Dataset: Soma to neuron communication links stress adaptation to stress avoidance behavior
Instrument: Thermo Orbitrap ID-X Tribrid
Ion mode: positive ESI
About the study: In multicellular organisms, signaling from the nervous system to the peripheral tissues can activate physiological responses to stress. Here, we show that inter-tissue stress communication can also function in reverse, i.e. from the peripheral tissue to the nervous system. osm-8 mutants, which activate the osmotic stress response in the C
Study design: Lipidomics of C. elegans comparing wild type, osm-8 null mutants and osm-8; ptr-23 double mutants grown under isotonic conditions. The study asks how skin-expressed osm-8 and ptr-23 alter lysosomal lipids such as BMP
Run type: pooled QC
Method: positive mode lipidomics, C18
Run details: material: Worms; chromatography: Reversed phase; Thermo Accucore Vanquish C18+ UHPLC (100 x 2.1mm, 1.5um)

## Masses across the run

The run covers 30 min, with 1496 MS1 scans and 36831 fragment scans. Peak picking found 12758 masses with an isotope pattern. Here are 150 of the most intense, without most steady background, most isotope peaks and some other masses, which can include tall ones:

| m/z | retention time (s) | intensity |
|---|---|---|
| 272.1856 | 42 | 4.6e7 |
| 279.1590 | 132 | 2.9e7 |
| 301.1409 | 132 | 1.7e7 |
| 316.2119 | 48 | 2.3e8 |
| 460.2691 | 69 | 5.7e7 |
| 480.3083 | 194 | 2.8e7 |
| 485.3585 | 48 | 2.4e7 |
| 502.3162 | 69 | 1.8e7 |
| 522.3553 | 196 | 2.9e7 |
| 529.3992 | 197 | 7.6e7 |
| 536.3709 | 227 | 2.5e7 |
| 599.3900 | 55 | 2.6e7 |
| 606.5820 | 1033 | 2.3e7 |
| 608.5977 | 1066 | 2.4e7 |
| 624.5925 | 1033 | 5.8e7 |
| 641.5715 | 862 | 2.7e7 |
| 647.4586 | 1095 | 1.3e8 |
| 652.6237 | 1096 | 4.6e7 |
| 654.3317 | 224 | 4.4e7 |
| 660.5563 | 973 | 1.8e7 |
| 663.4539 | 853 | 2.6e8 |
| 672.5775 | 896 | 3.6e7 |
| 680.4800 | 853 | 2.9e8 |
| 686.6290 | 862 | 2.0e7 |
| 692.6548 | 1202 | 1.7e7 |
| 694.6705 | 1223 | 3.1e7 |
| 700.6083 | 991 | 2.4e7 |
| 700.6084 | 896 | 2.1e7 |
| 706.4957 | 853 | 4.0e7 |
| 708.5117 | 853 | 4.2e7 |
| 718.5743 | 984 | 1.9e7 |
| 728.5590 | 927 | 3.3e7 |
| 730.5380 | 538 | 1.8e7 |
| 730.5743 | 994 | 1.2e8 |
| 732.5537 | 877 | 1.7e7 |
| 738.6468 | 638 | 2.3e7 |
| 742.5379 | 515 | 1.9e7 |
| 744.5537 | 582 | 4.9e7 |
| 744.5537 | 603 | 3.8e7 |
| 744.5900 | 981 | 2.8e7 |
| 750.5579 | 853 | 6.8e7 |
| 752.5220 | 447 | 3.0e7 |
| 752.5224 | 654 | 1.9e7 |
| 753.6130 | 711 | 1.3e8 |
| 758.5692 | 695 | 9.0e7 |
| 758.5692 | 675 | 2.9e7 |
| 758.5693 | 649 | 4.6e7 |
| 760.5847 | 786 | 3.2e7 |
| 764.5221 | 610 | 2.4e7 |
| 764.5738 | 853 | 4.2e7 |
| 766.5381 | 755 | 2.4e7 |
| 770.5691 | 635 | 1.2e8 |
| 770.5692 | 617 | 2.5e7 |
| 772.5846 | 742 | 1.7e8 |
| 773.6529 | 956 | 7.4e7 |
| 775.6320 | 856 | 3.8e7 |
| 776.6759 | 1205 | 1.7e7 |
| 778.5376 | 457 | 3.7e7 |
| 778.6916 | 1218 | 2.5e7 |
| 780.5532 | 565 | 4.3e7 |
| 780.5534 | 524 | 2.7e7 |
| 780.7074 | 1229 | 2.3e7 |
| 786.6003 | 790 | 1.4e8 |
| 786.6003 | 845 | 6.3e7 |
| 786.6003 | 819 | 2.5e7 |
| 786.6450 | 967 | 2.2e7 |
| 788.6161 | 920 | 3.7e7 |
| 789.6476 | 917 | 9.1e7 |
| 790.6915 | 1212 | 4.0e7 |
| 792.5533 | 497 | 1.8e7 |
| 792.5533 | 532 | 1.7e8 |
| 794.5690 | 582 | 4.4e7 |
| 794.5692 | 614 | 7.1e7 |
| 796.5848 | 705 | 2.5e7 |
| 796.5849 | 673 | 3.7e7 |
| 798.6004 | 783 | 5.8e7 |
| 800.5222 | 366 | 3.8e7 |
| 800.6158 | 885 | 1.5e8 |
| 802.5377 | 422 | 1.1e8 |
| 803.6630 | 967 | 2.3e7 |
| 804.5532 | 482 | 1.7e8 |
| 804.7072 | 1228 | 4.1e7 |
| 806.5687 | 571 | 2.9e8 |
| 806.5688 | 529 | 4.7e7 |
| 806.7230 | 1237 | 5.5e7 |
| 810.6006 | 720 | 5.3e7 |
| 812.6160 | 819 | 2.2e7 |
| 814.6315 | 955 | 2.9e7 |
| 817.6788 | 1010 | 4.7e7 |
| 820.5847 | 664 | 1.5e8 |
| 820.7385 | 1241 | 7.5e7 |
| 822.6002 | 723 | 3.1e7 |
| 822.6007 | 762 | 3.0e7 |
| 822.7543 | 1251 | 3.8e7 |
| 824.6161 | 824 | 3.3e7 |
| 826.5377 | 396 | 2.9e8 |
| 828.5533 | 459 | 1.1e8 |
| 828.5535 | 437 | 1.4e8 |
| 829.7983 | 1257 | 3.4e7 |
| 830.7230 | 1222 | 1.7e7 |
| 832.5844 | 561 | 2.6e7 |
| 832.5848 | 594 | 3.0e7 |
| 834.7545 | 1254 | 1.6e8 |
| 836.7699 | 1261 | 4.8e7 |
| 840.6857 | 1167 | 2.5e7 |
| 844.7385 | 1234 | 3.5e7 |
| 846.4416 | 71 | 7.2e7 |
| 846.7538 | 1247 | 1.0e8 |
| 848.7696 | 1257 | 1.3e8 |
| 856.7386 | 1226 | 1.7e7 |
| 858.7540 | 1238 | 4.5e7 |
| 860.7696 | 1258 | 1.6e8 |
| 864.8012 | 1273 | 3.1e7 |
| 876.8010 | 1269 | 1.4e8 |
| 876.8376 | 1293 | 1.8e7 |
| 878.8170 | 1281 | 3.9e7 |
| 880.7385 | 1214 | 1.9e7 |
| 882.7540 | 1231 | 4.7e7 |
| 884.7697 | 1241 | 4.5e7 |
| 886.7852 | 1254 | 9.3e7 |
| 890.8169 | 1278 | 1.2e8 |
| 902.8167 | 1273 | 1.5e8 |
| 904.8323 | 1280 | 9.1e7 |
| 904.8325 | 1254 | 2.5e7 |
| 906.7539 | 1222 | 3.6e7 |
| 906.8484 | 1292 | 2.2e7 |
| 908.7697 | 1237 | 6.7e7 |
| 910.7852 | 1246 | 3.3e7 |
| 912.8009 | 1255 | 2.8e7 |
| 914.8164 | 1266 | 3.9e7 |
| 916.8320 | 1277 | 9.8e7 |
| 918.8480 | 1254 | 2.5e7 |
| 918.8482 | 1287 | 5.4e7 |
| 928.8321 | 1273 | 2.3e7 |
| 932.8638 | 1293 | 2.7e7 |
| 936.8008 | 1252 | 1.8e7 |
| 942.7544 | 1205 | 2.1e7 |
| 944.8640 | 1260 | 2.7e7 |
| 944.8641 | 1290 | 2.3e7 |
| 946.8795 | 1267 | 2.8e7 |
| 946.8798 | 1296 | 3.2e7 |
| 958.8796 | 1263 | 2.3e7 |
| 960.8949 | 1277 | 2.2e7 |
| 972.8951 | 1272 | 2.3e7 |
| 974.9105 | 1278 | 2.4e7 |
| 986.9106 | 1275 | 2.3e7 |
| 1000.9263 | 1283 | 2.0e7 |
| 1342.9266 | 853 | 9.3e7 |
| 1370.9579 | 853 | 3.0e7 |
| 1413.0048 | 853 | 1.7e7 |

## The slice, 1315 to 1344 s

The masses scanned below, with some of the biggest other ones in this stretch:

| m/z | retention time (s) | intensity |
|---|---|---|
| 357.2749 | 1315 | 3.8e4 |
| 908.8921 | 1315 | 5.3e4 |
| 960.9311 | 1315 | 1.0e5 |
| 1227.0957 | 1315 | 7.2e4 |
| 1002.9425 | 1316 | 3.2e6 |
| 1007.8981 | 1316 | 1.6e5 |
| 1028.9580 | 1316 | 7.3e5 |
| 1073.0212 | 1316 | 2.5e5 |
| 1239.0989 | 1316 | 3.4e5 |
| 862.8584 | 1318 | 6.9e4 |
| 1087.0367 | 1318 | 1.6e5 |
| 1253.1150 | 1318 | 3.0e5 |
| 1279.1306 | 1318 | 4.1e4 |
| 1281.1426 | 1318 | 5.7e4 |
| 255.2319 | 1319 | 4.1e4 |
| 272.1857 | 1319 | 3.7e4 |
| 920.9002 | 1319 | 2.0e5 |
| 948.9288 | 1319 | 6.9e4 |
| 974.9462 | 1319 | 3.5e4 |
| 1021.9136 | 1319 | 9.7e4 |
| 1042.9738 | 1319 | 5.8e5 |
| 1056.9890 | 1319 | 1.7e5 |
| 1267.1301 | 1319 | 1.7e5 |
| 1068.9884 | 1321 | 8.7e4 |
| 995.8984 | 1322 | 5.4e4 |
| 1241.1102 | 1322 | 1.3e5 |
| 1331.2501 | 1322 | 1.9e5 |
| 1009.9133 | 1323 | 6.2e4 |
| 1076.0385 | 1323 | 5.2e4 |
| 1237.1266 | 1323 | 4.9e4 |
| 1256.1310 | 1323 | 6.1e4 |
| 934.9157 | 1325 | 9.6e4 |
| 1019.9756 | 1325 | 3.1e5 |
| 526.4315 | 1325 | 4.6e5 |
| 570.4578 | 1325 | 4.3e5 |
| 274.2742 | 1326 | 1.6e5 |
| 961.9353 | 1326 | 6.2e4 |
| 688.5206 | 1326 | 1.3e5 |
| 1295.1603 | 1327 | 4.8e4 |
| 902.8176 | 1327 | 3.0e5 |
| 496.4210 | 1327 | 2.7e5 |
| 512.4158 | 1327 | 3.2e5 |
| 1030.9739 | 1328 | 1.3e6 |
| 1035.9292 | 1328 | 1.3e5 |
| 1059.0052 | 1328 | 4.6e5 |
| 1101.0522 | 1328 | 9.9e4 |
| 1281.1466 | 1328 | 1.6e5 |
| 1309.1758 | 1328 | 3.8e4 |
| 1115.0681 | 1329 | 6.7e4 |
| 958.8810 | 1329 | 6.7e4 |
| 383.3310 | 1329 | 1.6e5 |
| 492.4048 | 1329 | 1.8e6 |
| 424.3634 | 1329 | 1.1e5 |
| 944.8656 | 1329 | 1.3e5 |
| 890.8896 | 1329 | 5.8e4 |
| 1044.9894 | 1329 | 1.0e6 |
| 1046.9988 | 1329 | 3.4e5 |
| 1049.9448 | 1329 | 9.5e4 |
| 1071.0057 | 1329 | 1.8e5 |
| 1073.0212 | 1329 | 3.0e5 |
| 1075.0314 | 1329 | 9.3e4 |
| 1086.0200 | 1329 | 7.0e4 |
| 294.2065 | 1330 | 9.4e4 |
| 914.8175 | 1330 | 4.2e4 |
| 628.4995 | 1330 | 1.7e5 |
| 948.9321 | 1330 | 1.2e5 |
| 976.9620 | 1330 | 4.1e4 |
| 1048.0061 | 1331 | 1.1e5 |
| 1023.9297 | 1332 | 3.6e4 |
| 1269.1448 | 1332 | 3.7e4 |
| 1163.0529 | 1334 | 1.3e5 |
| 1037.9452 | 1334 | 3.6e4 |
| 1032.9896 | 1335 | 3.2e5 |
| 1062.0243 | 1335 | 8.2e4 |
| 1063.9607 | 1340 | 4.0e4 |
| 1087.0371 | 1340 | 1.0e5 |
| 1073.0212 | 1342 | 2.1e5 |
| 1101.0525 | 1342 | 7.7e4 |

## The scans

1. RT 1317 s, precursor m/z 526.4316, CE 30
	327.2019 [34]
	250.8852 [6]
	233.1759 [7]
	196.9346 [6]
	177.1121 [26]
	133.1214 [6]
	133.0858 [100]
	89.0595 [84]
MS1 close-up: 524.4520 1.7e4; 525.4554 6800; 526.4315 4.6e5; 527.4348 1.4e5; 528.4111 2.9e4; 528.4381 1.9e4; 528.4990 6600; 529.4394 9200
Likely formula C27H56O8 ([M+NH4]+, ion C27H60NO8+). (p = 0.97). Likely class: Organooxygen compounds.
Ranked candidates for C27H56O8 [M+NH4]+:
- CCCCCCCCCCCCCOCCOCCOCCOCCOCCOCCOCCO: 0.19
- CCCCCCCCCCCC(C)OCCOCCOCCOCCOCCOCCOCCO (in silico): 0.10
- none of these: 0.71
Annotated peaks:
- m/z 133.1214 C7H17O2+

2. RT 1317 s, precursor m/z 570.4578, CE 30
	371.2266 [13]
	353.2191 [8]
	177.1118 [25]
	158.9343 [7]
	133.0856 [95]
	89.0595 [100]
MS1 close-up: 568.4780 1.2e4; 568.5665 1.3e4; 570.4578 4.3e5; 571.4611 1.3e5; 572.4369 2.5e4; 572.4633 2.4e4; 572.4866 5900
Likely formula C29H60O9 ([M+NH4]+, ion C29H64NO9+). (p = 0.95).
Ranked candidates for C29H60O9 [M+NH4]+:
- CCCCCCCCCCCC(C)OCCOCCOCCOCCOCCOCCOCCOCCO: 0.26
- CCCCCCCCCCCCCOCCOCCOCCOCCOCCOCCOCCOCCO: 0.14
- CCCCCCCCCCC(CC)OCCOCCOCCOCCOCCOCCOCCOCCO (in silico): 0.04
- CCCCCCC(CCCCCC)OCCOCCOCCOCCOCCOCCOCCOCCO (in silico): 0.03
- none of these: 0.53
Annotated peaks:
- m/z 89.0595 C4H9O2+
- m/z 133.0856 C6H13O3+
- m/z 177.1118 C8H17O4+
- m/z 371.2266 C16H35O9+

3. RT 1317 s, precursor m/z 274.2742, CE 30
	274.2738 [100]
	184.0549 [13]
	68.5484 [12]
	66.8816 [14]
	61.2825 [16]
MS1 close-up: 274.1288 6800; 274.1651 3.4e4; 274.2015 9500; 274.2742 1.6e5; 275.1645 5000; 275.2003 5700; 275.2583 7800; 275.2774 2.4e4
Ion formula probably C16H36NO2+. This ion alone may not settle the call.

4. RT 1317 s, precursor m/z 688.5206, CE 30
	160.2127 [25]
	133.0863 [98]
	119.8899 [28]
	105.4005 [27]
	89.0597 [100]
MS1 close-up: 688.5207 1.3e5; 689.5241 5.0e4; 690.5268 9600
Likely formula C34H70O12 ([M+NH4]+, ion C34H74NO12+). (p = 0.72).
Ranked candidates for C34H70O12 [M+NH4]+:
- CCCCCCCCCCCCOCCOCCOCCOCCOCCOCCOCCOCCOCCOCCOCCO: 0.18
- CCCCCCCOCCOCCOCCOCCOCCOCCOCCOCCOCCOCCOCCOCCCCC: 0.04
- CCCCCCOCCOCCOCCOCCOCCOCCOCCOCCOCCOCCOCCOCCCCCC: 0.04
- none of these: 0.74
Annotated peaks:
- m/z 89.0597 C4H9O2+
- m/z 133.0863 C6H13O3+

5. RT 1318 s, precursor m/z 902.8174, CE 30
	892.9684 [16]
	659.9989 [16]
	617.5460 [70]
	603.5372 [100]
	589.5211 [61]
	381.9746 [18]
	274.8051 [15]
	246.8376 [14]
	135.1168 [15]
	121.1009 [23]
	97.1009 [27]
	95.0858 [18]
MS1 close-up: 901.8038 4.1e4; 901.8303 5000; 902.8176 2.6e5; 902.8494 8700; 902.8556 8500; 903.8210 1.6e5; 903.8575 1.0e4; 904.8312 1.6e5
Level 3: TG 54:3 | C57H104O6 | [M+NH4]+. Sum composition; the individual chains are not resolved.
Annotated peaks:
- m/z 95.0858 C7H11+
- m/z 97.1009 C7H13+
- m/z 121.1009 C9H13+
- m/z 135.1168 C10H15+

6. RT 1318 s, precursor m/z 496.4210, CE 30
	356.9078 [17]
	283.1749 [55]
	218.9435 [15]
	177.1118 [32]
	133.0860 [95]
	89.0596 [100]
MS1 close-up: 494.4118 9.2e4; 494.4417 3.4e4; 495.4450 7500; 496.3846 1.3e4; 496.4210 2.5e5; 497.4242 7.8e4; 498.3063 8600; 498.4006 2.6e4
Likely formula C26H54O7 ([M+NH4]+, ion C26H58NO7+). (p = 0.90). Likely class: Organooxygen compounds.
Annotated peaks:
- m/z 283.1749 C12H27O7+

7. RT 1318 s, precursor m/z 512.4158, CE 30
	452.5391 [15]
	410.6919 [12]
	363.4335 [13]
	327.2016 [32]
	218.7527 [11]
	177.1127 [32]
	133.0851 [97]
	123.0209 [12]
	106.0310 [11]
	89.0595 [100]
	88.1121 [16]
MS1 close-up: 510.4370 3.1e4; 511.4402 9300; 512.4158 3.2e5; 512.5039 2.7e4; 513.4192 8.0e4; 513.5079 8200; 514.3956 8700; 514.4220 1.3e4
Likely formula C26H54O8 ([M+NH4]+, ion C26H58NO8+). (p = 0.93).
Annotated peaks:
- m/z 89.0595 C4H9O2+
- m/z 133.0851 C6H13O3+
- m/z 177.1127 C8H17O4+
- m/z 327.2016 C14H31O8+

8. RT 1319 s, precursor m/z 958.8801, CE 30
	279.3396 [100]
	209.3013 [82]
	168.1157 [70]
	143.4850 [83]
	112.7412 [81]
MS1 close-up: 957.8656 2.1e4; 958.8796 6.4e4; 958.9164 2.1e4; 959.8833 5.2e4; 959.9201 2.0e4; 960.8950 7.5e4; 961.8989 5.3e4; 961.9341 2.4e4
Ion formula probably C61H116NO6+. A better scan would help confirm this. Much of the strong signal is not assigned to this ion.

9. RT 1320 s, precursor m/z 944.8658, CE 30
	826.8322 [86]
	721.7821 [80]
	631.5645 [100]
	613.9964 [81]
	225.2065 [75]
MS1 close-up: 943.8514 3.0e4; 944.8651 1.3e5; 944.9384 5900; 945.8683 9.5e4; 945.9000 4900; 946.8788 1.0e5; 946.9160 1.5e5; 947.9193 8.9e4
[M+NH4]+ of TG 57:3, C60H110O6 (rule-based lipid annotation).
Annotated peaks:
- m/z 631.5645 C41H75O4+

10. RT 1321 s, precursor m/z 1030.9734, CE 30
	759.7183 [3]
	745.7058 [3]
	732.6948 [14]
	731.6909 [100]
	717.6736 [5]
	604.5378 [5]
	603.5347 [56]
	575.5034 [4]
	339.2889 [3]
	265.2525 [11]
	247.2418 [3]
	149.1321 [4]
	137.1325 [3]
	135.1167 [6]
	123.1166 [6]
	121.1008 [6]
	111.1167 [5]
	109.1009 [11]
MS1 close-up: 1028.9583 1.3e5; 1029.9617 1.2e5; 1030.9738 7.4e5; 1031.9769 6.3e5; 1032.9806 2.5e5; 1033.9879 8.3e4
Ion formula probably C66H128NO6+.
Annotated peaks:
- m/z 109.1009 C8H13+
- m/z 111.1167 C8H15+
- m/z 121.1008 C9H13+
- m/z 123.1166 C9H15+
- m/z 135.1167 C10H15+
- m/z 265.2525 C18H33O+
- m/z 575.5034 C37H67O4+
- m/z 603.5347 C39H71O4+
- m/z 717.6736 C47H89O4+
- m/z 731.6909 C48H91O4+

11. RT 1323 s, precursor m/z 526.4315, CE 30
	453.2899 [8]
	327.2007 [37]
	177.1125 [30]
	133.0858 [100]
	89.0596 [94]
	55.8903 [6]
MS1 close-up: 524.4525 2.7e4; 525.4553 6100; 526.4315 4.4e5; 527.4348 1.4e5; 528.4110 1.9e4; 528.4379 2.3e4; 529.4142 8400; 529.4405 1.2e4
Likely formula C27H56O8 ([M+NH4]+, ion C27H60NO8+). (p = 0.98).
Ranked candidates for C27H56O8 [M+NH4]+:
- CCCCCCCCCCCCCOCCOCCOCCOCCOCCOCCOCCO: 0.19
- CCCCCCCCCCCC(C)OCCOCCOCCOCCOCCOCCOCCO (in silico): 0.10
- none of these: 0.71
Annotated peaks:
- m/z 327.2007 C14H31O8+

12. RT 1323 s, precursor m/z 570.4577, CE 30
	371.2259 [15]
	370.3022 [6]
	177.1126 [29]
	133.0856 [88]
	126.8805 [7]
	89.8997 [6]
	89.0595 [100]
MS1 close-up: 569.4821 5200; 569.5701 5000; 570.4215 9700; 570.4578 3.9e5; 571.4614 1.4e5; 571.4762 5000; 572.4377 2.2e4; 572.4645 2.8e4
Likely formula C29H60O9 ([M+NH4]+, ion C29H64NO9+). (p = 0.95). Likely class: Organooxygen compounds.
Ranked candidates for C29H60O9 [M+NH4]+:
- CCCCCCCCCCCC(C)OCCOCCOCCOCCOCCOCCOCCOCCO: 0.26
- CCCCCCCCCCCCCOCCOCCOCCOCCOCCOCCOCCOCCO: 0.14
- CCCCCCCCCCC(CC)OCCOCCOCCOCCOCCOCCOCCOCCO (in silico): 0.04
- CCCCCCC(CCCCCC)OCCOCCOCCOCCOCCOCCOCCOCCO (in silico): 0.03
- none of these: 0.53
Annotated peaks:
- m/z 89.0595 C4H9O2+
- m/z 133.0856 C6H13O3+
- m/z 177.1126 C8H17O4+
- m/z 371.2259 C16H35O9+

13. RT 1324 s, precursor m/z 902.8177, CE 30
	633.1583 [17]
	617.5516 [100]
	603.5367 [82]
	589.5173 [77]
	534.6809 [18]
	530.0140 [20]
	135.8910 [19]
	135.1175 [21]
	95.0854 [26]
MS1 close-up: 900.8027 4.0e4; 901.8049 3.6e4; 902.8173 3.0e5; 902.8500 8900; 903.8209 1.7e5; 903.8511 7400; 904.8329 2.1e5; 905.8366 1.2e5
[M+NH4]+ of TG 54:3, C57H104O6 (rule-based lipid annotation).
Annotated peaks:
- m/z 95.0854 C7H11+
- m/z 135.1175 C10H15+
- m/z 589.5173 C38H69O4+

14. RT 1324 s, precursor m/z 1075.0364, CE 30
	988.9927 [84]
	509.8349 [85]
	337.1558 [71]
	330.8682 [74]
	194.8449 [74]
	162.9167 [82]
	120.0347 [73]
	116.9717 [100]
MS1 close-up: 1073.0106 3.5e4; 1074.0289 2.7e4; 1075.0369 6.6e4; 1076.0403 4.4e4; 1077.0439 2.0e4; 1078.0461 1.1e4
Ion formula probably C69H136NO6+. Much of the strong signal is not assigned to this ion.

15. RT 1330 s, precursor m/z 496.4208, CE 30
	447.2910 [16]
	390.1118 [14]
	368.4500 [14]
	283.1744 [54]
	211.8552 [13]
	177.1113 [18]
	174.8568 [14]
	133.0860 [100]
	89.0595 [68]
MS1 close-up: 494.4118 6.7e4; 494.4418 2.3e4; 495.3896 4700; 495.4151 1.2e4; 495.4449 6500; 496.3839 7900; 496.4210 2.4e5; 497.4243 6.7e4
Likely formula C26H54O7 ([M+NH4]+, ion C26H58NO7+). (p = 0.88).
Annotated peaks:
- m/z 283.1744 C12H27O7+

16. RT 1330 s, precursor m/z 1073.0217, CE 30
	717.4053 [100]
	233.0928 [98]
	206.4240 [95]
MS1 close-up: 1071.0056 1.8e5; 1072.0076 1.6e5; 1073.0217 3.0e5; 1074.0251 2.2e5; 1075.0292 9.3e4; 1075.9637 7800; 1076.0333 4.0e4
Ion formula probably C69H134NO6+. A better scan would help confirm this. Much of the strong signal is not assigned to this ion.

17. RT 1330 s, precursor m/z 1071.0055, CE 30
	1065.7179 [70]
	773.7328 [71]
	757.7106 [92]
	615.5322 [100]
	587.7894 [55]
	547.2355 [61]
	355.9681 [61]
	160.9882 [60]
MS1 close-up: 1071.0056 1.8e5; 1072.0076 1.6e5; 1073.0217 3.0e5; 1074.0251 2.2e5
Ion formula probably C69H132NO6+.

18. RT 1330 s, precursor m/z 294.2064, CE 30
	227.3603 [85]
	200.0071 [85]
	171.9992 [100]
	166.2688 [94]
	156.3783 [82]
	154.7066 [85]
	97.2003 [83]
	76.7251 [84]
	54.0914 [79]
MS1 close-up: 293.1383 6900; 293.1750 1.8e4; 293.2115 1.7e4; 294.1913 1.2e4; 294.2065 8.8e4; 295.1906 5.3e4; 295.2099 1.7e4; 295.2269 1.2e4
Ion formula probably C17H28NO3+. A better scan would help confirm this. Much of the strong signal is not assigned to this ion.

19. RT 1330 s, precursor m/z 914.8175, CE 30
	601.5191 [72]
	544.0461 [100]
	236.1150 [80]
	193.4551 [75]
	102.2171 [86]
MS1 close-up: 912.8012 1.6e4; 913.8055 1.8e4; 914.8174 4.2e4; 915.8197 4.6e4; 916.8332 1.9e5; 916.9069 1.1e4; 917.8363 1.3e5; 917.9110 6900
Ion formula probably C58H108NO6+. Much of the strong signal is not assigned to this ion.

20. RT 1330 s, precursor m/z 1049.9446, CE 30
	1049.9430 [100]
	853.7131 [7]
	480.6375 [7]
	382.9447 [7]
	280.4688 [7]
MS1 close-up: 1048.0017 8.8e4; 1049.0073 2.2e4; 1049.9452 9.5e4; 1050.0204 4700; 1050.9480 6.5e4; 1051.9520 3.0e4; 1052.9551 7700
Ion formula C67H126NaO6+; adduct and structure open. This ion alone may not settle the call.

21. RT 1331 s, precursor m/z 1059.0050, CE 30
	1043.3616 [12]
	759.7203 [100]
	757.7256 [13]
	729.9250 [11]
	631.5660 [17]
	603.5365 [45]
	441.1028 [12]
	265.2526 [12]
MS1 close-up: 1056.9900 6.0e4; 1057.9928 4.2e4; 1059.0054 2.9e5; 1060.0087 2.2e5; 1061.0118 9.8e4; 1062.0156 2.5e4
Likely formula C68H128O6 ([M+NH4]+, ion C68H132NO6+). A better scan would help confirm this. (p = 0.90).
Annotated peaks:
- m/z 265.2526 C18H33O+
- m/z 631.5660 C41H75O4+
- m/z 757.7256 C47H97O6+
- m/z 759.7203 C50H95O4+

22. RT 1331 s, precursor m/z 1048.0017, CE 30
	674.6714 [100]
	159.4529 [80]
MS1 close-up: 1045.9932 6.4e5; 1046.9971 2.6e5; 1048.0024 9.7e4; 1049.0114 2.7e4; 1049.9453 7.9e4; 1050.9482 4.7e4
Ion formula C66H131N2O6+; adduct and structure open. This ion alone may not settle the call.

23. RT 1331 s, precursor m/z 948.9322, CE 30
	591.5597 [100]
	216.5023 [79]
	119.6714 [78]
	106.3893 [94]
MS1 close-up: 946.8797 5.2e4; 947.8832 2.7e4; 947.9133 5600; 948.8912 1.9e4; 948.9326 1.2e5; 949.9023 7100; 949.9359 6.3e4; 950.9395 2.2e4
Ion formula probably C61H122NO5+. A better scan would help confirm this. Much of the strong signal is not assigned to this ion.

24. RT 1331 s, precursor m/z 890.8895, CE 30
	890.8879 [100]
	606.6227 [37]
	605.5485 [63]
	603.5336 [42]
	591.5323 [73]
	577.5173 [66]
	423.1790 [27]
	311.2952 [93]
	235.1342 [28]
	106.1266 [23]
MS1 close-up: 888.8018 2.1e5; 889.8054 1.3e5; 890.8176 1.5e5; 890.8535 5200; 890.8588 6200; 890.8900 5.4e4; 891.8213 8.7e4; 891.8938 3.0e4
Ion formula C58H116NO4+; adduct and structure open. A better scan would help confirm this. The spectrum may be mixed.

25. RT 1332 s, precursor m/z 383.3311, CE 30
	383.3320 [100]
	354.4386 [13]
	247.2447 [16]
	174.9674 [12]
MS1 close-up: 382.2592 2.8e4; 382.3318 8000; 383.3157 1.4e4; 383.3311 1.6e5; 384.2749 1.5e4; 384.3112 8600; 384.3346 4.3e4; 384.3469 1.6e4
Ion formula probably C27H43O+. A better scan would help confirm this.

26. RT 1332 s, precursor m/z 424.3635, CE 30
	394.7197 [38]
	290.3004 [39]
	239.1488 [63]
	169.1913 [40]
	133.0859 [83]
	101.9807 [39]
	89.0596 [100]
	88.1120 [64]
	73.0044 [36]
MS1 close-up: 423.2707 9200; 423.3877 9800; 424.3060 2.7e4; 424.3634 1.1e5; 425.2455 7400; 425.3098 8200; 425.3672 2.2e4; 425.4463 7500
Ion formula probably C22H50NO6+. (p = 0.75).
Annotated peaks:
- m/z 239.1488 C10H23O6+

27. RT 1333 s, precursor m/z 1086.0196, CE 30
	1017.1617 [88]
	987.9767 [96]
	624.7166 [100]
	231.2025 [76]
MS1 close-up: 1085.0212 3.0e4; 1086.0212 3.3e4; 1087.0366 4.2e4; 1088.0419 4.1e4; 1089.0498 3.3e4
Ion formula probably C69H133N2O6+. This ion alone may not settle the call.

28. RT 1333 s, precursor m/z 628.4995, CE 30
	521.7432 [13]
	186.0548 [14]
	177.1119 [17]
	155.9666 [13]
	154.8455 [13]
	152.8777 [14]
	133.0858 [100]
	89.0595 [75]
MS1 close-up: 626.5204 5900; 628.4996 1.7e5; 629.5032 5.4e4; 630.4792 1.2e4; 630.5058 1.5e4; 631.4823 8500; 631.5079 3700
Tentatively CCCCCCCCCCCCCCOCCOCCOCCOCCOCCOCCOCCOCCOCCO or a related isomer (C32H66O10, [M+NH4]+). (p = 0.62).
Annotated peaks:
- m/z 89.0595 C4H9O2+
- m/z 133.0858 C6H13O3+
- m/z 177.1119 C8H17O4+

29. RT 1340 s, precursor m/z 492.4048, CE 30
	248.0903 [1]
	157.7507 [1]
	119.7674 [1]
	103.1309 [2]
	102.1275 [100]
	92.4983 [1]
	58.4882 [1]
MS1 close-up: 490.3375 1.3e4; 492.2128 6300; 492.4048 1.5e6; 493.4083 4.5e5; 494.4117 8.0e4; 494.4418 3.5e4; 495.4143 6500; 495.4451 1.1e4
Ion formula probably C30H54NO4+. (p = 0.83).
Annotated peaks:
- m/z 102.1275 C6H16N+

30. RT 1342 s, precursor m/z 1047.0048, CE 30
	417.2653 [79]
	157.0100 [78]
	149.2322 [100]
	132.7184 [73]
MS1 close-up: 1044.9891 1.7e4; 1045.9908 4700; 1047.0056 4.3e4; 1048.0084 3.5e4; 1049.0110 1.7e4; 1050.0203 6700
Ion formula probably C67H132NO6+. A better scan would help confirm this. Much of the strong signal is not assigned to this ion.

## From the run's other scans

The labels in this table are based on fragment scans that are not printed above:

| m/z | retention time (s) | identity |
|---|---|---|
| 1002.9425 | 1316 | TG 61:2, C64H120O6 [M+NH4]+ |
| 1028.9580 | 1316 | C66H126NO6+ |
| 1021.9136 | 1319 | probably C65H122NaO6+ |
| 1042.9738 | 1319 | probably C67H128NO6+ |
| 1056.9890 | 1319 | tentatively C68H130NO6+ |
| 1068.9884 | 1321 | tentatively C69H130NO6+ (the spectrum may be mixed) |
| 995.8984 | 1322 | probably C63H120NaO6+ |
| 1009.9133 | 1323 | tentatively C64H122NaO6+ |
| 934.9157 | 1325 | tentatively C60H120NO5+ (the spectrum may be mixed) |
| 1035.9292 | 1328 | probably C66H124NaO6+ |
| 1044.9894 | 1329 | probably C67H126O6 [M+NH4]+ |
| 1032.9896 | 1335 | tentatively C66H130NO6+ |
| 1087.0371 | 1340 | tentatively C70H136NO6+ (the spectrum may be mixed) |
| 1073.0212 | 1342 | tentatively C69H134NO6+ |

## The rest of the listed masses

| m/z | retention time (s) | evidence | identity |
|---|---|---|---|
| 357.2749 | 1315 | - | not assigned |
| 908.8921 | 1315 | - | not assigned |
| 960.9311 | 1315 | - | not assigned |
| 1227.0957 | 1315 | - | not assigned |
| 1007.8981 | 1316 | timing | probably [M+Na]+ of the molecule that gives 1002.9425 (TG 61:2) |
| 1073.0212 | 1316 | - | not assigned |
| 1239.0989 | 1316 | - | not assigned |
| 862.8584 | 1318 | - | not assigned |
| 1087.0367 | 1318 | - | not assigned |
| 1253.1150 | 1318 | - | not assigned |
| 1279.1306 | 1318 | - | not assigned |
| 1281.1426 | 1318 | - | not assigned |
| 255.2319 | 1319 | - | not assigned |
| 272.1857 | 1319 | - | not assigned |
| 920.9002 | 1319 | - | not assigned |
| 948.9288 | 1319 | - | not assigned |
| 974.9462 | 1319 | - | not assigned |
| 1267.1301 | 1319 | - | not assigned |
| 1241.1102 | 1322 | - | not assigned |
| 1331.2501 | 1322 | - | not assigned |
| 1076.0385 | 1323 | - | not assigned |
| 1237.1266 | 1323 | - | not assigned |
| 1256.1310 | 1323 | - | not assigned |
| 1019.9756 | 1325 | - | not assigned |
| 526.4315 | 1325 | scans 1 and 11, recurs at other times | probably C27H56O8 [M+NH4]+ (perhaps background, or a peak's tail) |
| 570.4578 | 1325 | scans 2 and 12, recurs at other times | probably C29H60O9 [M+NH4]+ (perhaps background, or a peak's tail) |
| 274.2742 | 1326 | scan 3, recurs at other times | tentatively C16H36NO2+ (perhaps background, or a peak's tail) |
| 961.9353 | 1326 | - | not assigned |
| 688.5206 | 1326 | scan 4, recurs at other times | probably C34H70O12 [M+NH4]+ (perhaps background, or a peak's tail) |
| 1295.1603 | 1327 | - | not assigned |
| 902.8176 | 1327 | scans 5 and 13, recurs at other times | TG 54:3, C57H104O6 [M+NH4]+ (perhaps background, or a peak's tail) |
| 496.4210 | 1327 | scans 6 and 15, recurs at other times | probably C26H54O7 [M+NH4]+ (perhaps background, or a peak's tail) |
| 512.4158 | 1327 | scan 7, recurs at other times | probably C26H54O8 [M+NH4]+ (perhaps background, or a peak's tail) |
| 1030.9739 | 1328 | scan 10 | tentatively C66H128NO6+ |
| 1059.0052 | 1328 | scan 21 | probably C68H128O6 [M+NH4]+ |
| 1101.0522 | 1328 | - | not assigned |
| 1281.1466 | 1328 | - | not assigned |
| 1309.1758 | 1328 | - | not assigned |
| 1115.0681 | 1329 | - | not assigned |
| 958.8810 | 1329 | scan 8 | tentatively C61H116NO6+ (the spectrum may be mixed) |
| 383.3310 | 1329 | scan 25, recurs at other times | tentatively C27H43O+ (perhaps background, or a peak's tail) |
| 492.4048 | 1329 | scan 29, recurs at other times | tentatively C30H54NO4+ (perhaps background, or a peak's tail) |
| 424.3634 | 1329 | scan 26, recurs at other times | tentatively C22H50NO6+ (perhaps background, or a peak's tail) |
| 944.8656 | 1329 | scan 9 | TG 57:3, C60H110O6 [M+NH4]+ |
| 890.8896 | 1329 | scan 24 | probably C58H116NO4+ (the spectrum may be mixed) |
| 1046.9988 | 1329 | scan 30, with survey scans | probably an isotope peak of 1044.9894, and not the ion that its scan alone suggests |
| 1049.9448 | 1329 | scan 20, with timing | probably [M+Na]+ of the molecule that gives 1044.9894 (C67H126O6) |
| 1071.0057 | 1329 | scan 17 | tentatively C69H132NO6+ |
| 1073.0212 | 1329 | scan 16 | tentatively C69H134NO6+ (the spectrum may be mixed) |
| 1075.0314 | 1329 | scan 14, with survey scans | probably an isotope peak of 1073.0212, and not the ion that its scan alone suggests |
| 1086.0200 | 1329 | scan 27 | tentatively C69H133N2O6+ |
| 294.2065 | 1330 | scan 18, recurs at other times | tentatively C17H28NO3+ (the spectrum may be mixed) (perhaps background, or a peak's tail) |
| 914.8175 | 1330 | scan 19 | tentatively C58H108NO6+ (the spectrum may be mixed) |
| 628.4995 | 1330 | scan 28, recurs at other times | tentatively CCCCCCCCCCCCCCOCCOCCOCCOCCOCCOCCOCCOCCOCCO or an isomer, C32H66O10 [M+NH4]+, usually a lab contaminant (perhaps background, or a peak's tail) |
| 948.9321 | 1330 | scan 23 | tentatively C61H122NO5+ (the spectrum may be mixed) |
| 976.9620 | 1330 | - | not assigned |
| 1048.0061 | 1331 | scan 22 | probably C66H131N2O6+ |
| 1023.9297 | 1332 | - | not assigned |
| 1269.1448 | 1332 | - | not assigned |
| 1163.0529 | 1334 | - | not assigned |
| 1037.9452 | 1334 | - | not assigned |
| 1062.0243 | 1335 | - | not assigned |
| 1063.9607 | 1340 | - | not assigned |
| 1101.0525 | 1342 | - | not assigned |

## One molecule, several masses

- At 1316 s, 2 masses probably come from one molecule, TG 61:2 (C64H120O6): 1002.9425 [M+NH4]+ and 1007.8981 [M+Na]+.
- At 1329 s, 2 masses probably come from one molecule, C67H126O6: 1044.9894 [M+NH4]+ and 1049.9448 [M+Na]+.